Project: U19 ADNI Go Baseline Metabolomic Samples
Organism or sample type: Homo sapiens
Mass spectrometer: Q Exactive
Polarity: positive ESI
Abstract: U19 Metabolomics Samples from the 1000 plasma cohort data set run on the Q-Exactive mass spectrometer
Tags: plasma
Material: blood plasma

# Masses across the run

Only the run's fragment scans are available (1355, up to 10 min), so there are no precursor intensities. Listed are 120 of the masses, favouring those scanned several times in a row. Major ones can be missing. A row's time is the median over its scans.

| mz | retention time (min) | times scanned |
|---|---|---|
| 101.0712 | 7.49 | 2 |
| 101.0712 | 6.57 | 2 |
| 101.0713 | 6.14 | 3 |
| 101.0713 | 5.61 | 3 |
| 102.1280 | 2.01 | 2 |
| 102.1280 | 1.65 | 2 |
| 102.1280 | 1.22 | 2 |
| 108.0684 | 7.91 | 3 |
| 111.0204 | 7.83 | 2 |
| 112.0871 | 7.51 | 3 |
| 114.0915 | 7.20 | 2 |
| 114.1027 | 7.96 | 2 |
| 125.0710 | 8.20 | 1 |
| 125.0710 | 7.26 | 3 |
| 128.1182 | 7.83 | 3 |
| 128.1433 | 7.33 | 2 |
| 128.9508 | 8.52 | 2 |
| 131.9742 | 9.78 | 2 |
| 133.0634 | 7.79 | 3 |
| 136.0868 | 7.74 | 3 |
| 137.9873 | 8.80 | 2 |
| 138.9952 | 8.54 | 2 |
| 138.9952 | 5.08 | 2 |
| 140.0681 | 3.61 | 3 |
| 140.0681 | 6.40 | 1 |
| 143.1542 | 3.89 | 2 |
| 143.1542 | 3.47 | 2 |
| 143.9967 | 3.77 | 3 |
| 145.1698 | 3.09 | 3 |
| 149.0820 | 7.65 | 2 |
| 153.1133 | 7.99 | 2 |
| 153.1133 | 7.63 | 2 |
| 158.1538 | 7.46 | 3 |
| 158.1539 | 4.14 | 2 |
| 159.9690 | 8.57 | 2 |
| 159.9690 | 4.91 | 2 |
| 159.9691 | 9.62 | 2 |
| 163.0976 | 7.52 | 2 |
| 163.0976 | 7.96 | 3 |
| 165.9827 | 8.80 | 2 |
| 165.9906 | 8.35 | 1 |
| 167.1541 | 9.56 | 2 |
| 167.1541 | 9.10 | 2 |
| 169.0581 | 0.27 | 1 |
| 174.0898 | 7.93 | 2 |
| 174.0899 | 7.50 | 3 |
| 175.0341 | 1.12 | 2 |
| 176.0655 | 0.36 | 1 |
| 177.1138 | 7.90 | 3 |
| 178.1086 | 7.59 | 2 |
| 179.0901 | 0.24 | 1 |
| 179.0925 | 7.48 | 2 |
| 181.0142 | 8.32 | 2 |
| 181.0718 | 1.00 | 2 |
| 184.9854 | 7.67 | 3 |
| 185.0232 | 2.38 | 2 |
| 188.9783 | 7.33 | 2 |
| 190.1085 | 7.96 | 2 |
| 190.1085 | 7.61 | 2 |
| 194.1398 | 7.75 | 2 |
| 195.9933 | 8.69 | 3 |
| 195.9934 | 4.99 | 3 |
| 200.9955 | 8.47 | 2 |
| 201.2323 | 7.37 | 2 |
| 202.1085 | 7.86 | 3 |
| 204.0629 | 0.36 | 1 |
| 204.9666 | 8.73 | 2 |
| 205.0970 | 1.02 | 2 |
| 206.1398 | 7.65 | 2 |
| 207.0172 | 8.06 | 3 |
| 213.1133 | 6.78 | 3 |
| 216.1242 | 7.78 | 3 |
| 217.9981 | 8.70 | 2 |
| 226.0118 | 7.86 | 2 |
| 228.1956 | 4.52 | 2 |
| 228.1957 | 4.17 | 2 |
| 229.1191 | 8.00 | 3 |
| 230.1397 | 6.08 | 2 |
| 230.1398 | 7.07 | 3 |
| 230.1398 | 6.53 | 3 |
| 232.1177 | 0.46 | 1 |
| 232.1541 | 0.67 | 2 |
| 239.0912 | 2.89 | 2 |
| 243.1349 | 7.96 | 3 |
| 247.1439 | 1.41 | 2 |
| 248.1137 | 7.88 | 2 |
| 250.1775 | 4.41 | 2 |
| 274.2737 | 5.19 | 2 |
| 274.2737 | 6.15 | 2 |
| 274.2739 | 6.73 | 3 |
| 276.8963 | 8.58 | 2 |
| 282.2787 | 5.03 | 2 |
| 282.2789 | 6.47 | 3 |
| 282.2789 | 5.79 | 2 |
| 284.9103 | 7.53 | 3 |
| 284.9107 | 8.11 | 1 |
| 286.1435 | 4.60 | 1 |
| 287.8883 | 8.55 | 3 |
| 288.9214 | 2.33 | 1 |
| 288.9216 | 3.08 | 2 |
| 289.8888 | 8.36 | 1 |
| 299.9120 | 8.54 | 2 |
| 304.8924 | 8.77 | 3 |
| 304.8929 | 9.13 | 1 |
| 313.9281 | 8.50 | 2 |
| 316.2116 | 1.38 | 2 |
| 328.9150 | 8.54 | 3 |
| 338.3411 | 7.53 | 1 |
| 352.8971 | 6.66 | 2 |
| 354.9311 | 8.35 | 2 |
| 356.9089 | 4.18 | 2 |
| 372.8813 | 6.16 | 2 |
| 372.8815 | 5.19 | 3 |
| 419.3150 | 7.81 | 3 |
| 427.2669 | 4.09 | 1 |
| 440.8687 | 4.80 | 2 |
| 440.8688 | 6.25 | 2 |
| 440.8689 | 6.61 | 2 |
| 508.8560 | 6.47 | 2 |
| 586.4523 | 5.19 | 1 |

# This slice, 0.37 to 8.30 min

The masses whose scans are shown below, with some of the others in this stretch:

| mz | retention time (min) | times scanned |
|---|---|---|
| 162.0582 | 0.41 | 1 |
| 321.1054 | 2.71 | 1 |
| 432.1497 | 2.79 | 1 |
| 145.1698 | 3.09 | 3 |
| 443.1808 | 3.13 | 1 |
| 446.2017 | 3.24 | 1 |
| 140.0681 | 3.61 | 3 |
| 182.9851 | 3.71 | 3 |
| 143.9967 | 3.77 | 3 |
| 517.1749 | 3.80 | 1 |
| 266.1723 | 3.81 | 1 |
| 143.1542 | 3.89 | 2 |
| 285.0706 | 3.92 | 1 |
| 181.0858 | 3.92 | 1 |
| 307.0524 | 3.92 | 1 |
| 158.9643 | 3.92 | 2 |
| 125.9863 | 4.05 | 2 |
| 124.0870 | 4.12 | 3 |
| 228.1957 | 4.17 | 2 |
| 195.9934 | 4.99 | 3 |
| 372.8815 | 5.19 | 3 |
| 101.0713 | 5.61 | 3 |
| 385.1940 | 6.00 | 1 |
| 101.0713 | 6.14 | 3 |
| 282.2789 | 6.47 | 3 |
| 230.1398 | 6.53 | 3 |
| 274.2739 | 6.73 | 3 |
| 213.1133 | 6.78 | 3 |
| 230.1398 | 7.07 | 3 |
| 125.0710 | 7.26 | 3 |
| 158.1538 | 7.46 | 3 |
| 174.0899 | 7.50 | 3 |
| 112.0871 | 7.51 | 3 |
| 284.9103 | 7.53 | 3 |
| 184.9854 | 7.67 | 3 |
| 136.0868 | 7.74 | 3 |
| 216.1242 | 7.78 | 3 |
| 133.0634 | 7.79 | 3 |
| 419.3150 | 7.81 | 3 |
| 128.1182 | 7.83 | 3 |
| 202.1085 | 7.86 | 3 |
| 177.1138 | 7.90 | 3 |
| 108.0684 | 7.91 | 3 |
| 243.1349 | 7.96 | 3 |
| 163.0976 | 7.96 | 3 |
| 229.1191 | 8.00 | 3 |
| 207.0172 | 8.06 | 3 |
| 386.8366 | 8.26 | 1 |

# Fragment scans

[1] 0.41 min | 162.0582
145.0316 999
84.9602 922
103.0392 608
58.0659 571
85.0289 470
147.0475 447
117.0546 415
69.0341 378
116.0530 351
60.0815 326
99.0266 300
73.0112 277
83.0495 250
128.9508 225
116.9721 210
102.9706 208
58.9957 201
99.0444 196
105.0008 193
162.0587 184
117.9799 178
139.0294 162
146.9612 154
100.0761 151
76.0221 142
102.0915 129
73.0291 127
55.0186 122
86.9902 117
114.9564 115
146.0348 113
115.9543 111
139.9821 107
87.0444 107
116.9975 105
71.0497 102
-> Likely formula C6H11NO2S ([M+H]+, ion C6H12NO2S+). (p = 0.91). Class: Carboxylic acids and derivatives.
Peaks:
  m/z 55.0186 C3H3O+
  m/z 58.0659 C3H8N+
  m/z 58.9957 C2H3S+
  m/z 60.0815 C3H10N+
  m/z 69.0341 C4H5O+ (C2H7NOS lost)
  m/z 71.0497 C4H7O+ (C2H5NOS lost)
  m/z 73.0112 C3H5S+ (C3H7NO2 lost)
  m/z 73.0291 C3H5O2+ (C3H7NS lost)
  m/z 76.0221 C2H6NS+ (C4H6O2 lost)
  m/z 83.0495 C5H7O+ (CH5NOS lost)
  m/z 85.0289 C4H5O2+ (C2H7NS lost)
  m/z 86.9902 C3H3OS+ (C3H9NO lost)
  m/z 87.0444 C4H7O2+ (C2H5NS lost)
  m/z 99.0266 C5H7S+ (CH5NO2 lost)
  m/z 99.0444 C5H7O2+ (CH5NS lost)
  m/z 100.0761 C5H10NO+ (CH2OS lost)
  m/z 102.0915 C5H12NO+ (COS lost)
  m/z 105.0008 C3H5O2S+ (C3H7N lost)
  m/z 116.0530 C5H10NS+ (CH2O2 lost)
  m/z 145.0316 C6H9O2S+ (NH3 lost)
  m/z 162.0587 C6H12NO2S+ precursor

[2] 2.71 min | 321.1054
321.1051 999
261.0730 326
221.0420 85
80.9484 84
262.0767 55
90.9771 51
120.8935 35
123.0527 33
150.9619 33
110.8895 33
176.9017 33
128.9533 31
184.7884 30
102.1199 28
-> Formula candidates: C19H17N2OS+, score 0.11.

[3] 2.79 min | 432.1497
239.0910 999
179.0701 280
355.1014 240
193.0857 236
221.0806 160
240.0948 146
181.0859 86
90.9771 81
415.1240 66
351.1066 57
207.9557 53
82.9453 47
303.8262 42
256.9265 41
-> Likely formula C18H22O11 ([M+NH4]+, ion C18H26NO11+). (p = 0.99). Class: Organooxygen compounds.
Peaks:
  m/z 179.0701 C10H11O3+
  m/z 181.0859 C10H13O3+
  m/z 193.0857 C11H13O3+
  m/z 221.0806 C12H13O4+
  m/z 239.0910 C12H15O5+
  m/z 415.1240 C18H23O11+ (NH3 lost)

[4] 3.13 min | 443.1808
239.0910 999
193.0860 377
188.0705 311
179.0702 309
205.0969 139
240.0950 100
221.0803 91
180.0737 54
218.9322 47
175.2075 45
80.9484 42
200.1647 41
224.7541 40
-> Likely formula C23H26N2O7 ([M+H]+, ion C23H27N2O7+). (p = 0.94). Class: Carboxylic acids and derivatives.
Peaks:
  m/z 179.0702 C10H11O3+
  m/z 188.0705 C11H10NO2+
  m/z 193.0860 C11H13O3+
  m/z 205.0969 C11H13N2O2+
  m/z 221.0803 C12H13O4+
  m/z 239.0910 C12H15O5+

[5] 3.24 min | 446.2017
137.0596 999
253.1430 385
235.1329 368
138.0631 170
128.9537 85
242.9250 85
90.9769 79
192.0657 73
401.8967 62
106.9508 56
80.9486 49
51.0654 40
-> Likely formula C20H28O10 ([M+NH4]+, ion C20H32NO10+). (p = 0.94).
Peaks:
  m/z 137.0596 C8H9O2+
  m/z 192.0657 C10H10NO3+
  m/z 235.1329 C14H19O3+
  m/z 253.1430 C14H21O4+

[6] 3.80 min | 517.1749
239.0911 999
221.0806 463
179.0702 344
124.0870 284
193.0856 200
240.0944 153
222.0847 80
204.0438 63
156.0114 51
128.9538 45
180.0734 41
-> Low-mass fragments fit 124.0870 C6H10N3+. Formula candidates: C24H29N4O7S+, score 0.13.

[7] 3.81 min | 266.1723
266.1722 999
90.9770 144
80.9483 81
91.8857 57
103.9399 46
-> Composition C13H25NNaO3+; not identified further. This ion alone may not settle the call.

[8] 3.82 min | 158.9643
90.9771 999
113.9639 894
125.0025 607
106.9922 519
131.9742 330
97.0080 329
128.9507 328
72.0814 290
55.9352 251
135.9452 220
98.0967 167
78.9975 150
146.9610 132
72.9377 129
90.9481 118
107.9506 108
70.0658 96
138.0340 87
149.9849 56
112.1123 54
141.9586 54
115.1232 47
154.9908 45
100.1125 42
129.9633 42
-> Likely salt cluster ion. This scan alone may not settle the call. (p = 0.78)

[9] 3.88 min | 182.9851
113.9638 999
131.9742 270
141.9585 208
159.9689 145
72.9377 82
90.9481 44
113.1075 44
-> Likely inorganic or metal-containing ion. (p = 0.80)

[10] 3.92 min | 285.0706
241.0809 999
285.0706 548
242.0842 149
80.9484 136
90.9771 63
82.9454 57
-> Likely inorganic or metal-containing ion. This scan alone may not settle the call. (p = 0.78)

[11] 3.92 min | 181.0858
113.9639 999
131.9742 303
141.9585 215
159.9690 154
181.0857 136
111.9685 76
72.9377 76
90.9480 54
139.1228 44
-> Tentative composition C10H13O3+. Some main peaks are unassigned, so the spectrum may be mixed.

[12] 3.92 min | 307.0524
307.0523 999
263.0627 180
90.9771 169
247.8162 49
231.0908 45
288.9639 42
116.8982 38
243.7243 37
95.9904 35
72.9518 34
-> Likely inorganic or metal-containing ion. (p = 0.65)

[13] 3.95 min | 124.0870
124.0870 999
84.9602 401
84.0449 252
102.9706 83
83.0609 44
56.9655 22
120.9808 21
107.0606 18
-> Tentative composition C6H10N3+. May be an in-source fragment.

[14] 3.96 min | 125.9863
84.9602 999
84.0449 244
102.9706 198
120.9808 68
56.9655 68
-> Reads as calcium adduct ion (CaC3H4NO2+). (p = 0.65)

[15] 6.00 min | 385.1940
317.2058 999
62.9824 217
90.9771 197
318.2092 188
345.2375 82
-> Formula candidates: C22H29N2O2S+, score 0.16.

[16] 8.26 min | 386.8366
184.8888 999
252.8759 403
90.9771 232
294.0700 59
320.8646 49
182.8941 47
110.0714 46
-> Likely inorganic or metal-containing ion. (p = 0.65)

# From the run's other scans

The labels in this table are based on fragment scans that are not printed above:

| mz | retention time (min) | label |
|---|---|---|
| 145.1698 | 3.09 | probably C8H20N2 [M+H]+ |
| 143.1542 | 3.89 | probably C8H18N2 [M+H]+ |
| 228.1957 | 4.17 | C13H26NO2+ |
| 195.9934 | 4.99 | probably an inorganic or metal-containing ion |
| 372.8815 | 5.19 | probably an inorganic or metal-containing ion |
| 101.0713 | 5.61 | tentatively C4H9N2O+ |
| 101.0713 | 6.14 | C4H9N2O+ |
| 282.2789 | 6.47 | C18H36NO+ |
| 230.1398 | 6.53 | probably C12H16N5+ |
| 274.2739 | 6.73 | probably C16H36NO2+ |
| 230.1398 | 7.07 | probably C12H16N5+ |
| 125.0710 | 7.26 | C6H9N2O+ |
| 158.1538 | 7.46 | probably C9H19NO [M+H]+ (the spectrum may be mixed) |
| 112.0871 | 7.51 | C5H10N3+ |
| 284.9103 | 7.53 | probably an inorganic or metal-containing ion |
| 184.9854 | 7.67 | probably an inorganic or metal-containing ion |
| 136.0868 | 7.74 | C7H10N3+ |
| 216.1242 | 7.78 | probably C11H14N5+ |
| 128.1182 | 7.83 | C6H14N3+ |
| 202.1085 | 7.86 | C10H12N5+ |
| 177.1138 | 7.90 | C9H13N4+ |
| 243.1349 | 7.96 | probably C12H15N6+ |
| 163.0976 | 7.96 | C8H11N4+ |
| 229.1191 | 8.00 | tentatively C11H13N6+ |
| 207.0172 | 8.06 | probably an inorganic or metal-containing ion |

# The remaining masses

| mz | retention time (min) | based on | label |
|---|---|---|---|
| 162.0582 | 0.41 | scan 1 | probably C6H11NO2S [M+H]+ |
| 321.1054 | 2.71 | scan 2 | not assigned |
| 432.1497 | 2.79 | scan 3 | probably C18H22O11 [M+NH4]+ |
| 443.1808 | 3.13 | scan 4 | probably C23H26N2O7 [M+H]+ |
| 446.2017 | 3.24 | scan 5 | probably C20H28O10 [M+NH4]+ |
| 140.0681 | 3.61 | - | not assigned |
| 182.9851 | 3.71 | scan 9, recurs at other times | probably an inorganic or metal-containing ion (perhaps background, or a peak's tail) |
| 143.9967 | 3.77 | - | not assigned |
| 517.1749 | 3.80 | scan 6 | not assigned |
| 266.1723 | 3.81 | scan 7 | probably C13H25NNaO3+ |
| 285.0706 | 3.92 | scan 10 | probably an inorganic or metal-containing ion |
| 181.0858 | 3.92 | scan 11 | tentatively C10H13O3+ (the spectrum may be mixed) |
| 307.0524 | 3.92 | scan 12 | probably an inorganic or metal-containing ion |
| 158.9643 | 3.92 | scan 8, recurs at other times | probably a salt cluster ion (perhaps background, or a peak's tail) |
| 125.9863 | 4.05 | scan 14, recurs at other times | probably a calcium adduct ion (perhaps background, or a peak's tail) |
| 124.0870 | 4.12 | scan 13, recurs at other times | tentatively C6H10N3+ (perhaps background, or a peak's tail) |
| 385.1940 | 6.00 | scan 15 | not assigned |
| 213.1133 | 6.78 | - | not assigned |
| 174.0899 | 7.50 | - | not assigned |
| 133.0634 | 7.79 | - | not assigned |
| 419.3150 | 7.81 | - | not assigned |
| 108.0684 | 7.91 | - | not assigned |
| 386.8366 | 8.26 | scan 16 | probably an inorganic or metal-containing ion |